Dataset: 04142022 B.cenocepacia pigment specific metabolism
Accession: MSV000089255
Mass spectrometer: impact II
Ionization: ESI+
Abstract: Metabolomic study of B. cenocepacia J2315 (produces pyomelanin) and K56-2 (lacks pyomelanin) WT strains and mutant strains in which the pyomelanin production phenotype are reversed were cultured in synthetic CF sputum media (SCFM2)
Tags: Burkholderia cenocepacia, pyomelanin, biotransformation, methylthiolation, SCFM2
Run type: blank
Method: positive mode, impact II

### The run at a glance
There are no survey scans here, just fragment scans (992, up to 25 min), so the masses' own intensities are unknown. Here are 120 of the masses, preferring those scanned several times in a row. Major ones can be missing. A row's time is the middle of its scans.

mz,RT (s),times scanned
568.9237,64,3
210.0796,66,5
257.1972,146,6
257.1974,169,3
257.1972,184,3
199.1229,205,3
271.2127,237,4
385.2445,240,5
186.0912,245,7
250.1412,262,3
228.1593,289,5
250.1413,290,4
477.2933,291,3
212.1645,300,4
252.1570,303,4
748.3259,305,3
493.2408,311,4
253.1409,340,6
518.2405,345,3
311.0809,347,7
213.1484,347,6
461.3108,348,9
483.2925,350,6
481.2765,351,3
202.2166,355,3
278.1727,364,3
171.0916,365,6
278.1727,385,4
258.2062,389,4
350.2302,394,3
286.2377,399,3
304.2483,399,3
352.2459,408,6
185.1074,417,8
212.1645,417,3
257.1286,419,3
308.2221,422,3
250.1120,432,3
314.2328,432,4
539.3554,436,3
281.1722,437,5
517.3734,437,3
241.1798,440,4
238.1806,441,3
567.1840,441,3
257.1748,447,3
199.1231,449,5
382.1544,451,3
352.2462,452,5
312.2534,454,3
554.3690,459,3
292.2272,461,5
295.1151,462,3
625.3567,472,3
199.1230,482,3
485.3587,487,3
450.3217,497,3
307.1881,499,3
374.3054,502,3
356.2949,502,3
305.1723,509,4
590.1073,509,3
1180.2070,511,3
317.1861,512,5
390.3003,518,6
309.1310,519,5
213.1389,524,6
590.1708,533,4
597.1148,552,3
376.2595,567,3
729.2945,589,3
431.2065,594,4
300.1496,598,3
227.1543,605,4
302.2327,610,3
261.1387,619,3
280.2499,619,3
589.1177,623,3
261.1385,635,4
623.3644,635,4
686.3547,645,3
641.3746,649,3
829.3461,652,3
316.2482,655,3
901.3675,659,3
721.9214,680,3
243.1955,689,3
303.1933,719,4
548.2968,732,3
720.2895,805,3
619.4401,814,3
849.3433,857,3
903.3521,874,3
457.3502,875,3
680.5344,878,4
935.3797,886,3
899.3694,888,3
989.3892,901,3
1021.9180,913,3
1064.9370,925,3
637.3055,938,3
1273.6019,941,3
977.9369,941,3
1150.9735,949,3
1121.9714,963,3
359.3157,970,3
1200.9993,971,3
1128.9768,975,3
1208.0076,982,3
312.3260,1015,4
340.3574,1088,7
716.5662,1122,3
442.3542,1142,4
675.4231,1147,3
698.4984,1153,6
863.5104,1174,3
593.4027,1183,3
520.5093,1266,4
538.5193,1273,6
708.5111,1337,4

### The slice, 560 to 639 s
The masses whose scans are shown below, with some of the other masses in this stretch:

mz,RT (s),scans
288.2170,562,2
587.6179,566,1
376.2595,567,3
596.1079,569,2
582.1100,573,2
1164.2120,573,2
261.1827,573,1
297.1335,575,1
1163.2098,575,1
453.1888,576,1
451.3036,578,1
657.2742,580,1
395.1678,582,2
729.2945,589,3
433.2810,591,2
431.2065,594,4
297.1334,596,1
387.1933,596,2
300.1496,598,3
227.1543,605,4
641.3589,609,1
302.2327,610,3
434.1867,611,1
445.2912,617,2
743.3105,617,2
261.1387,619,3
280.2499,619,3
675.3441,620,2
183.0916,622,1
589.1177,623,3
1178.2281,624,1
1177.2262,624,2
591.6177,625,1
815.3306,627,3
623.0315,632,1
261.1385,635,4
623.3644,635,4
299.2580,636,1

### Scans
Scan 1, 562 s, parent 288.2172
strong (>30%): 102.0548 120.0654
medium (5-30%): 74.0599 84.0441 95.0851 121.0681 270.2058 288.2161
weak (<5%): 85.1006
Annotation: The ion is C15H30NO4+. Likely class: Carboxylic acids and derivatives.
Fragment ions:
- 74.0599 C3H8NO+
- 84.0441 C4H6NO+
- 85.1006 C6H13+
- 95.0851 C7H11+
- 102.0548 C4H8NO2+
- 120.0654 C4H10NO3+
- 270.2058 C15H28NO3+
- 288.2161 C15H30NO4+ precursor

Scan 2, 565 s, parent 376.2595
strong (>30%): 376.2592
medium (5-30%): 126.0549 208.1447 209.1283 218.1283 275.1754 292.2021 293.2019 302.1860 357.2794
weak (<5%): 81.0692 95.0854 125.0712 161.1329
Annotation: Tentatively CC(C)(C)C(=O)Nc1cc(NC(=O)C(C)(C)C)cc(NC(=O)C(C)(C)C)c1 (C21H33N3O3, [M+H]+). Likely class: Benzene and substituted derivatives.
Chance of each structure for C21H33N3O3 [M+H]+:
- 0.66 CC(C)(C)C(=O)Nc1cc(NC(=O)C(C)(C)C)cc(NC(=O)C(C)(C)C)c1
- 0.34 not listed
Fragment ions:
- 81.0692 C6H9+
- 95.0854 C7H11+
- 125.0712 C6H9N2O+
- 126.0549 C6H8NO2+
- 161.1329 C12H17+
- 208.1447 C11H18N3O+
- 209.1283 C11H17N2O2+
- 218.1283 C12H16N3O+
- 275.1754 C16H23N2O2+
- 292.2021 C16H26N3O2+
- 302.1860 C17H24N3O2+
- 376.2592 C21H34N3O3+ precursor

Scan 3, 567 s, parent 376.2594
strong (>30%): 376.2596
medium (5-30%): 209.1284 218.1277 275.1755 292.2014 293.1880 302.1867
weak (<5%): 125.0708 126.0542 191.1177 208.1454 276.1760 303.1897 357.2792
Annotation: [M+H]+ of C21H33N3O3, probably CC(C)(C)C(=O)Nc1cc(NC(=O)C(C)(C)C)cc(NC(=O)C(C)(C)C)c1. Likely class: Benzene and substituted derivatives.
Chance of each structure for C21H33N3O3 [M+H]+:
- 0.71 CC(C)(C)C(=O)Nc1cc(NC(=O)C(C)(C)C)cc(NC(=O)C(C)(C)C)c1
- 0.29 not listed
Fragment ions:
- 125.0708 C6H9N2O+
- 126.0542 C6H8NO2+
- 191.1177 C11H15N2O+
- 208.1454 C13H20O2+•
- 209.1284 C11H17N2O2+
- 218.1277 C12H16N3O+
- 275.1755 C16H23N2O2+ from *c1cc(NC(=O)C(C)(C)C)cc(NC(=O)C(C)(C)C)c1
- 292.2014 C16H26N3O2+ from *Nc1cc(NC(=O)C(C)(C)C)cc(NC(=O)C(C)(C)C)c1
- 293.1880 C19H23N3+•
- 302.1867 C19H26O3+•
- 376.2596 C21H34N3O3+ precursor

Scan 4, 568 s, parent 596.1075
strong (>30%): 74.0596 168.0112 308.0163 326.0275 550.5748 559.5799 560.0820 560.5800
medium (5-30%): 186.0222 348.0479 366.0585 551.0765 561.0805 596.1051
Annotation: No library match. No formula scored well. Fragments with one fitting formula: 74.0596 C3H8NO+.

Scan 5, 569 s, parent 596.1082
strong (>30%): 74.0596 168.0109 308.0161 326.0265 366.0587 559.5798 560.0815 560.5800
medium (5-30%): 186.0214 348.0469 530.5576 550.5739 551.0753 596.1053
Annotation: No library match. No formula scored well. Fragments with one fitting formula: 74.0596 C3H8NO+.

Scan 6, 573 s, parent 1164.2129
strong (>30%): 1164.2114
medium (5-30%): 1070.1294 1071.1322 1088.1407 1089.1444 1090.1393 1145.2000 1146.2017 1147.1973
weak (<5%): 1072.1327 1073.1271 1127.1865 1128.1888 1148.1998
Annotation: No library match. No formula scored well. Neutral losses: H2O to 1146.2017, 2 H2O to 1128.1888.

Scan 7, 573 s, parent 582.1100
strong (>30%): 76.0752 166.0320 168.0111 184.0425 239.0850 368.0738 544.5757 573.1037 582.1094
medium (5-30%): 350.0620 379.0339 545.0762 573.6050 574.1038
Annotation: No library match. No formula scored well. Fragments with one fitting formula: 76.0752 C3H10NO+.

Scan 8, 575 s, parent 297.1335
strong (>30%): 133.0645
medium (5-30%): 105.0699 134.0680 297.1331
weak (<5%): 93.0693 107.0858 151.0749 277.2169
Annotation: C15H21O6+; most likely C15H20O6 as [M+H]+. No structure assigned.
Fragment ions:
- 105.0699 C8H9+
- 133.0645 C9H9O+
- 297.1331 C15H21O6+ precursor

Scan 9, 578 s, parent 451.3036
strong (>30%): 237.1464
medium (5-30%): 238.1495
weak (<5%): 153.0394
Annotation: The ion is C24H44NaO6+.
Fragment ions:
- 237.1464 C12H22NaO3+

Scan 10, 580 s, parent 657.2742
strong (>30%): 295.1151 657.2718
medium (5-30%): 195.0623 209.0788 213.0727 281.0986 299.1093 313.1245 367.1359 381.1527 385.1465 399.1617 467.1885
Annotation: C29H46NaO15+; most likely C29H46O15 as [M+Na]+. No structure assigned. Likely class: Carboxylic acids and derivatives.
Chance of each structure for C29H46O15 [M+Na]+:
- 0.18 COC(=O)CC(C)OC(=O)CC(C)OC(=O)CC(C)OC(=O)CC(C)OC(=O)CC(C)OC(=O)CC(C)OC(=O)CC(C)O (in silico)
- 0.82 not listed
Fragment ions:
- 195.0623 C8H12NaO4+
- 209.0788 C9H14NaO4+
- 213.0727 C8H14NaO5+
- 281.0986 C12H18NaO6+
- 295.1151 C13H20NaO6+
- 299.1093 C12H20NaO7+
- 313.1245 C13H22NaO7+
- 367.1359 C16H24NaO8+
- 381.1527 C19H25O8+
- 385.1465 C16H26NaO9+
- 399.1617 C17H28NaO9+
- 467.1885 C21H32NaO10+
- 657.2718 C29H46NaO15+ precursor

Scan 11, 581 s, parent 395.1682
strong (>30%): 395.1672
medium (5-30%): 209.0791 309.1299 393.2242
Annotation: The ion is C18H28NaO8+. This scan alone may not settle the call.

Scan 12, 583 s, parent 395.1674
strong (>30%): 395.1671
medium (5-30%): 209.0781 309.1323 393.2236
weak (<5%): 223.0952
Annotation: The ion is C18H28NaO8+.
Fragment ions:
- 209.0781 C9H14NaO4+
- 223.0952 C12H15O4+
- 309.1323 C16H21O6+
- 395.1671 C18H28NaO8+ precursor

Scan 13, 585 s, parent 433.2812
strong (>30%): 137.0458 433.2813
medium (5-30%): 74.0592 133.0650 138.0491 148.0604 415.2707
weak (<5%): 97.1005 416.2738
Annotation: Best ion formula, uncertain: C23H37N4O4+.
Fragment ions:
- 74.0592 C3H8NO+
- 133.0650 C9H9O+
- 137.0458 C5H5N4O+
- 148.0604 C5H10NO4+
- 415.2707 C23H35N4O3+
- 433.2813 C23H37N4O4+ precursor

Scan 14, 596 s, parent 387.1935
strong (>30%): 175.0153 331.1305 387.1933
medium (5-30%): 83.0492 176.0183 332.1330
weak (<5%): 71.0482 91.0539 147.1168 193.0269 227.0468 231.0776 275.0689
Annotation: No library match. Candidate ion formulas, none certain: C24H28NaO3+, score 0.12; C21H32KO4+, score 0.08. Neutral losses: C4H8 to 331.1305. Fragments with one fitting formula: 83.0492 C5H7O+.

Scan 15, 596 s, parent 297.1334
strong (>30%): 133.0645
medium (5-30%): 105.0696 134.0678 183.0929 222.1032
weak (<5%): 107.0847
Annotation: C15H21O6+; most likely C15H20O6 as [M+H]+. No structure assigned.
Fragment ions:
- 105.0696 C8H9+
- 107.0847 C8H11+
- 133.0645 C9H9O+

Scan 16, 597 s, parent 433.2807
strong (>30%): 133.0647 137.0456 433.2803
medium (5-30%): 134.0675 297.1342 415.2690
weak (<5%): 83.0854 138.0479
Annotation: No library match. Candidate ion formulas, none certain: C23H37N4O4+, score 0.87. Top candidate: [M+H]+ of C23H36N4O4. Under C23H37N4O4+: fragments: 415.2690 C23H35N4O3+, 137.0456 C5H5N4O+, 133.0647 C9H9O+.

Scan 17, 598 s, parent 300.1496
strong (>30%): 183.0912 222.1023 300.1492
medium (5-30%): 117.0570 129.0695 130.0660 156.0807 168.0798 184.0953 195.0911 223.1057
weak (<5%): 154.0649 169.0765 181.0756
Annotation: C20H18N3+; most likely C20H17N3 as [M+H]+. No structure assigned. Likely class: Indoles and derivatives.
Chance of each structure for C20H17N3 [M+H]+:
- 0.22 c1ccc(Cc2cnc(Cc3c[nH]c4ccccc34)cn2)cc1 (in silico)
- 0.78 not listed
Fragment ions:
- 117.0570 C8H7N+•
- 129.0695 C10H9+
- 154.0649 C11H8N+
- 156.0807 C11H10N+
- 168.0798 C12H10N+
- 169.0765 C11H9N2+
- 181.0756 C12H9N2+
- 183.0912 C12H11N2+
- 195.0911 C13H11N2+
- 222.1023 C14H12N3+
- 300.1492 C20H18N3+ precursor

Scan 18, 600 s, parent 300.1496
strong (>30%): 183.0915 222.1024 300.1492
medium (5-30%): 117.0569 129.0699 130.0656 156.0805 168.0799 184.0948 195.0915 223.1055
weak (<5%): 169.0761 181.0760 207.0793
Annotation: C20H18N3+; most likely C20H17N3 as [M+H]+. No structure assigned. Likely class: Indoles and derivatives.
Chance of each structure for C20H17N3 [M+H]+:
- 0.22 c1ccc(Cc2cnc(Cc3c[nH]c4ccccc34)cn2)cc1 (in silico)
- 0.78 not listed
Fragment ions:
- 117.0569 C8H7N+•
- 129.0699 C10H9+
- 130.0656 C9H8N+
- 156.0805 C11H10N+
- 168.0799 C12H10N+
- 169.0761 C11H9N2+
- 181.0760 C12H9N2+
- 183.0915 C12H11N2+
- 195.0915 C13H11N2+
- 222.1024 C14H12N3+
- 300.1492 C20H18N3+ precursor

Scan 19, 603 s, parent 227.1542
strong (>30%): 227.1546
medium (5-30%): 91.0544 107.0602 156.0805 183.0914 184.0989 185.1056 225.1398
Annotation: [M+H]+ of C15H18N2, probably N-Isopropyl-N-phenyl-p-phenylenediamine, CC(C)Nc1ccc(Nc2ccccc2)cc1. Likely class: Organonitrogen compounds.
Chance of each structure for C15H18N2 [M+H]+:
- 0.88 N-Isopropyl-N-phenyl-p-phenylenediamine, CC(C)Nc1ccc(Nc2ccccc2)cc1
- 0.12 not listed
Fragment ions:
- 91.0544 C7H7+
- 107.0602 C6H7N2+
- 156.0805 C11H10N+
- 183.0914 C12H11N2+
- 184.0989 C12H12N2+•
- 227.1546 C15H19N2+ precursor

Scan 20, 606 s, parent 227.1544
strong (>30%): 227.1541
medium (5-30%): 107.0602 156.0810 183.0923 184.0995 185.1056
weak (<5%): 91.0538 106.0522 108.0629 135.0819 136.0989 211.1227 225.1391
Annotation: [M+H]+ of C15H18N2, probably N-Isopropyl-N-phenyl-p-phenylenediamine, CC(C)Nc1ccc(Nc2ccccc2)cc1. Likely class: Organonitrogen compounds.
Chance of each structure for C15H18N2 [M+H]+:
- 0.89 N-Isopropyl-N-phenyl-p-phenylenediamine, CC(C)Nc1ccc(Nc2ccccc2)cc1
- 0.11 not listed
Fragment ions:
- 91.0538 C7H7+
- 107.0602 C6H7N2+
- 156.0810 C11H10N+
- 184.0995 C12H12N2+•
- 211.1227 C14H15N2+
- 227.1541 C15H19N2+ precursor

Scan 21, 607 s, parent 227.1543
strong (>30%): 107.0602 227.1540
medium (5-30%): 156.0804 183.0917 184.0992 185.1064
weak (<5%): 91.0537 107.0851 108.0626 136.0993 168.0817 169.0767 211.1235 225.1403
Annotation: The ion is C15H19N2+. Likely class: Organonitrogen compounds.
Fragment ions:
- 91.0537 C7H7+
- 107.0602 C6H7N2+
- 107.0851 C8H11+
- 136.0993 C8H12N2+•
- 156.0804 C11H10N+
- 169.0767 C11H9N2+
- 183.0917 C12H11N2+
- 184.0992 C12H12N2+•
- 185.1064 C12H13N2+
- 211.1235 C14H15N2+
- 227.1540 C15H19N2+ precursor

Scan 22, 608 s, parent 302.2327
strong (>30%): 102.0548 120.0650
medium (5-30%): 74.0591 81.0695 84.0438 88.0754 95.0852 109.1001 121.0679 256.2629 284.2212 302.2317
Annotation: C16H32NO4+; most likely C16H31NO4 as [M+H]+. No structure assigned. Likely class: Carboxylic acids and derivatives.
Chance of each structure for C16H31NO4 [M+H]+:
- 0.21 Thr-C12:0, CCCCCCCCCCCC(=O)NC(C(=O)O)C(C)O
- 0.79 not listed
Fragment ions:
- 74.0591 C3H8NO+
- 81.0695 C6H9+
- 84.0438 C4H6NO+
- 88.0754 C4H10NO+
- 95.0852 C7H11+
- 102.0548 C4H8NO2+
- 109.1001 C8H13+
- 120.0650 C4H10NO3+
- 284.2212 C16H30NO3+
- 302.2317 C16H32NO4+ precursor

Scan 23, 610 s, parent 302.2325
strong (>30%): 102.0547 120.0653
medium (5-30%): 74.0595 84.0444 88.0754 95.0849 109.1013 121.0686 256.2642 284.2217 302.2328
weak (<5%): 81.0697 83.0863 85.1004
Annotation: C16H32NO4+; most likely C16H31NO4 as [M+H]+. No structure assigned. Likely class: Carboxylic acids and derivatives.
Chance of each structure for C16H31NO4 [M+H]+:
- 0.21 Thr-C12:0, CCCCCCCCCCCC(=O)NC(C(=O)O)C(C)O
- 0.79 not listed
Fragment ions:
- 74.0595 C3H8NO+
- 81.0697 C6H9+
- 84.0444 C4H6NO+
- 88.0754 C4H10NO+
- 95.0849 C7H11+
- 102.0547 C4H8NO2+
- 109.1013 C8H13+
- 120.0653 C4H10NO3+
- 284.2217 C16H30NO3+
- 302.2328 C16H32NO4+ precursor

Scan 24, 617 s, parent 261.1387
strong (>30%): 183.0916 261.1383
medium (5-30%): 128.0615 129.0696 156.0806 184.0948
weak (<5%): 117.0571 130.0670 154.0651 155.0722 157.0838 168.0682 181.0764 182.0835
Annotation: Tentatively 2,5-dibenzylpyrazine, c1ccc(Cc2cnc(Cc3ccccc3)cn2)cc1 or a related isomer (C18H16N2, [M+H]+).
Chance of each structure for C18H16N2 [M+H]+:
- 0.37 2,5-dibenzylpyrazine, c1ccc(Cc2cnc(Cc3ccccc3)cn2)cc1
- 0.04 4,6-dibenzylpyrimidine, c1ccc(Cc2cc(Cc3ccccc3)ncn2)cc1
- 0.59 not listed
Fragment ions:
- 129.0696 C10H9+
- 154.0651 C11H8N+
- 156.0806 C11H10N+
- 183.0916 C12H11N2+
- 261.1383 C18H17N2+ precursor

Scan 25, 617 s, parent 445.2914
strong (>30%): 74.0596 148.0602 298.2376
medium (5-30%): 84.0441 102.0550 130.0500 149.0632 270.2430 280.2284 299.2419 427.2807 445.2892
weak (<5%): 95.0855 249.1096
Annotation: C22H41N2O7+; most likely C22H40N2O7 as [M+H]+. No structure assigned. Likely class: Carboxylic acids and derivatives.
Fragment ions:
- 74.0596 C3H8NO+
- 84.0441 C4H6NO+
- 95.0855 C7H11+
- 102.0550 C4H8NO2+
- 130.0500 C5H8NO3+
- 148.0602 C5H10NO4+
- 270.2430 C16H32NO2+
- 298.2376 C17H32NO3+
- 445.2892 C22H41N2O7+ precursor

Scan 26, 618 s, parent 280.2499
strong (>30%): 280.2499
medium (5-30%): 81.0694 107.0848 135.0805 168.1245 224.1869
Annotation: C15H30N5+; most likely C15H29N5 as [M+H]+. No structure assigned. This scan alone may not settle the call.
Fragment ions:
- 81.0694 C6H9+
- 107.0848 C8H11+
- 168.1245 C7H14N5+
- 224.1869 C11H22N5+
- 280.2499 C15H30N5+ precursor

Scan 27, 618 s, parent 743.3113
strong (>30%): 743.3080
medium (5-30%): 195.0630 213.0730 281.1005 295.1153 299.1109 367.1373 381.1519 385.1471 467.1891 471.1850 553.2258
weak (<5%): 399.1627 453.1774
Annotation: C33H52NaO17+; most likely C33H52O17 as [M+Na]+. No structure assigned. This scan alone may not settle the call.
Chance of each structure for C33H52O17 [M+Na]+:
- 0.11 COC(=O)CC(C)OC(=O)CC(C)OC(=O)CC(C)OC(=O)CC(C)OC(=O)CC(C)OC(=O)CC(C)OC(=O)CC(C)OC(=O)CC(C)O (in silico)
- 0.89 not listed
Fragment ions:
- 195.0630 C8H12NaO4+
- 213.0730 C8H14NaO5+
- 281.1005 C14H17O6+
- 295.1153 C13H20NaO6+
- 367.1373 C18H23O8+
- 381.1519 C17H26NaO8+
- 385.1471 C16H26NaO9+
- 399.1627 C17H28NaO9+
- 471.1850 C22H31O11+
- 743.3080 C33H52NaO17+ precursor

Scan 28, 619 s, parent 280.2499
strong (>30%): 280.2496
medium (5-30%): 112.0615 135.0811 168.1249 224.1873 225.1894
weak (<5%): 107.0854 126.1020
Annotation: C15H30N5+; most likely C15H29N5 as [M+H]+. No structure assigned. Likely class: Organonitrogen compounds.
Fragment ions:
- 107.0854 C8H11+
- 126.1020 C6H12N3+
- 168.1249 C7H14N5+
- 224.1873 C11H22N5+
- 280.2496 C15H30N5+ precursor

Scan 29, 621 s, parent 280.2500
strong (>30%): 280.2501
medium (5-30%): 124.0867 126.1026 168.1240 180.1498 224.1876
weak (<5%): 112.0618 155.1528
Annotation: C15H30N5+; most likely C15H29N5 as [M+H]+. No structure assigned. Likely class: Organonitrogen compounds.
Fragment ions:
- 124.0867 C6H10N3+
- 126.1026 C6H12N3+
- 168.1240 C7H14N5+
- 180.1498 C10H18N3+
- 280.2501 C15H30N5+ precursor

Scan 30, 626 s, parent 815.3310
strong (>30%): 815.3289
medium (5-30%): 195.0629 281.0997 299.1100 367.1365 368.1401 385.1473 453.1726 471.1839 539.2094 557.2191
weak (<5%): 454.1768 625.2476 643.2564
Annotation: [M+Na]+ of C36H56O19, probably CC(O)CC(=O)OC(C)CC(=O)OC(C)CC(=O)OC(C)CC(=O)OC(C)CC(=O)OC(C)CC(=O)OC(C)CC(=O)OC(C)CC(=O)OC(C)CC(=O)O. Likely class: Carboxylic acids and derivatives.
Chance of each structure for C36H56O19 [M+Na]+:
- 0.79 CC(O)CC(=O)OC(C)CC(=O)OC(C)CC(=O)OC(C)CC(=O)OC(C)CC(=O)OC(C)CC(=O)OC(C)CC(=O)OC(C)CC(=O)OC(C)CC(=O)O
- 0.21 not listed
Fragment ions:
- 195.0629 C8H12NaO4+
- 281.0997 C12H18NaO6+
- 299.1100 C12H20NaO7+
- 367.1365 C16H24NaO8+
- 453.1726 C20H30NaO10+
- 539.2094 C24H36NaO12+
- 557.2191 C24H38NaO13+
- 625.2476 C30H41O14+
- 815.3289 C36H56NaO19+ precursor

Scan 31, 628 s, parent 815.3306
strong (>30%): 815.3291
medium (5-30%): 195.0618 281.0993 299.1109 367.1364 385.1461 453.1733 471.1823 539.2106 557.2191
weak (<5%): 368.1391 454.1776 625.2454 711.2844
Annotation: [M+Na]+ of C36H56O19, probably CC(O)CC(=O)OC(C)CC(=O)OC(C)CC(=O)OC(C)CC(=O)OC(C)CC(=O)OC(C)CC(=O)OC(C)CC(=O)OC(C)CC(=O)OC(C)CC(=O)O. Likely class: Carboxylic acids and derivatives.
Chance of each structure for C36H56O19 [M+Na]+:
- 0.79 CC(O)CC(=O)OC(C)CC(=O)OC(C)CC(=O)OC(C)CC(=O)OC(C)CC(=O)OC(C)CC(=O)OC(C)CC(=O)OC(C)CC(=O)OC(C)CC(=O)O
- 0.21 not listed
Fragment ions:
- 195.0618 C8H12NaO4+
- 281.0993 C12H18NaO6+
- 367.1364 C16H24NaO8+
- 385.1461 C16H26NaO9+
- 471.1823 C20H32NaO11+
- 539.2106 C26H35O12+
- 557.2191 C24H38NaO13+
- 625.2454 C28H42NaO14+
- 711.2844 C34H47O16+
- 815.3291 C36H56NaO19+ precursor

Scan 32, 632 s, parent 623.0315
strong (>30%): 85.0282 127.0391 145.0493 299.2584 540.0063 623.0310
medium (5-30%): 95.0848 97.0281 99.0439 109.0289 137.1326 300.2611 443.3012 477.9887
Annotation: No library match. No formula scored well. Fragments with one fitting formula: 145.0493 C6H9O4+, 137.1326 C10H17+, 127.0391 C6H7O3+, 99.0439 C5H7O2+, 97.0281 C5H5O2+, 85.0282 C4H5O2+.

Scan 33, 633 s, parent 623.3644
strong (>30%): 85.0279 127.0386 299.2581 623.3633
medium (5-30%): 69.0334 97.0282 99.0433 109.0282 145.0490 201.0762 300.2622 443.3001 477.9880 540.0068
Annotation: Best ion formula, uncertain: C30H55O13+.
Fragment ions:
- 69.0334 C4H5O+
- 85.0279 C4H5O2+
- 97.0282 C5H5O2+
- 99.0433 C5H7O2+
- 109.0282 C6H5O2+
- 127.0386 C6H7O3+
- 145.0490 C6H9O4+
- 201.0762 C9H13O5+
- 299.2581 C18H35O3+
- 443.3001 C24H43O7+
- 623.3633 C30H55O13+ precursor

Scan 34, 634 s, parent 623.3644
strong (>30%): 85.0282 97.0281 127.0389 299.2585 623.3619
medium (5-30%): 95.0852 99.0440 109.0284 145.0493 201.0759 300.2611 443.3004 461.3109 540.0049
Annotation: The ion is C30H55O13+.
Fragment ions:
- 85.0282 C4H5O2+
- 95.0852 C7H11+
- 97.0281 C5H5O2+
- 99.0440 C5H7O2+
- 109.0284 C6H5O2+
- 127.0389 C6H7O3+
- 145.0493 C6H9O4+
- 201.0759 C9H13O5+
- 443.3004 C24H43O7+
- 461.3109 C24H45O8+
- 623.3619 C30H55O13+ precursor

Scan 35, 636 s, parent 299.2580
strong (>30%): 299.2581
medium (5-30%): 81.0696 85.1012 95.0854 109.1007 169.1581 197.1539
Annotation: C18H35O3+; most likely C18H34O3 as [M+H]+. No structure assigned.
Fragment ions:
- 81.0696 C6H9+
- 85.1012 C6H13+
- 95.0854 C7H11+
- 109.1007 C8H13+
- 169.1581 C11H21O+
- 197.1539 C12H21O2+
- 299.2581 C18H35O3+ precursor

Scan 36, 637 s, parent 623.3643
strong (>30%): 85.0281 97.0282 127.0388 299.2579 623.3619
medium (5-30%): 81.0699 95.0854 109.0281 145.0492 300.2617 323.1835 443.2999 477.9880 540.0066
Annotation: Best ion formula, uncertain: C30H55O13+.
Fragment ions:
- 81.0699 C6H9+
- 85.0281 C4H5O2+
- 95.0854 C7H11+
- 97.0282 C5H5O2+
- 109.0281 C6H5O2+
- 127.0388 C6H7O3+
- 145.0492 C6H9O4+
- 299.2579 C18H35O3+
- 443.2999 C24H43O7+
- 623.3619 C30H55O13+ precursor

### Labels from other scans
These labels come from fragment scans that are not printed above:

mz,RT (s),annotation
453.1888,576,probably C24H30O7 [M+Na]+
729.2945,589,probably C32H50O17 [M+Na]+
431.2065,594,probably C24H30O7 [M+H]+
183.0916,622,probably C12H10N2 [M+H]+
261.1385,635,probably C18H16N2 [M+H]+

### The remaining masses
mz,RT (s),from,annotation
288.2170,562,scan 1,C15H30NO4+
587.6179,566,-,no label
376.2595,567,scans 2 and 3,"likely CC(C)(C)C(=O)Nc1cc(NC(=O)C(C)(C)C)cc(NC(=O)C(C)(C)C)c1, C21H33N3O3 [M+H]+, usually a lab contaminant"
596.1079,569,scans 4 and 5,no label
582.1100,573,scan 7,no label
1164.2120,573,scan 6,no label
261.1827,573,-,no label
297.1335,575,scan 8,probably C15H20O6 [M+H]+
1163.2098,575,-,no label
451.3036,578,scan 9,C24H44NaO6+
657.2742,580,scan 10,probably C29H46O15 [M+Na]+
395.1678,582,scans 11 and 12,probably C18H28NaO8+
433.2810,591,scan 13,tentatively C23H37N4O4+
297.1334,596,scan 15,probably C15H20O6 [M+H]+
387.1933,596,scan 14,no label
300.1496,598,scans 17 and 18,probably C20H17N3 [M+H]+
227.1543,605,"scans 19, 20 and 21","likely N-Isopropyl-N-phenyl-p-phenylenediamine, C15H18N2 [M+H]+, usually a lab contaminant"
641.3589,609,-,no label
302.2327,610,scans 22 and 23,probably C16H31NO4 [M+H]+
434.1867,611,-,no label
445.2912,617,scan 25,probably C22H40N2O7 [M+H]+
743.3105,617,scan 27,probably C33H52O17 [M+Na]+
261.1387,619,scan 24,"tentatively 2,5-dibenzylpyrazine or an isomer, C18H16N2 [M+H]+"
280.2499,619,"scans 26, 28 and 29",probably C15H29N5 [M+H]+
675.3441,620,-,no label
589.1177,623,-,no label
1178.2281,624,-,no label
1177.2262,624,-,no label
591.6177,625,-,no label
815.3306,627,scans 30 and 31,"likely CC(O)CC(=O)OC(C)CC(=O)OC(C)CC(=O)OC(C)CC(=O)OC(C)CC(=O)OC(C)CC(=O)OC(C)CC(=O)OC(C)CC(=O)OC(C)CC(=O)O, C36H56O19 [M+Na]+, usually a lab contaminant"
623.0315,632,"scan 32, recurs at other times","no label (perhaps background, or a peak's tail)"
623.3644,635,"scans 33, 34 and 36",tentatively C30H55O13+
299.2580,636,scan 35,probably C18H34O3 [M+H]+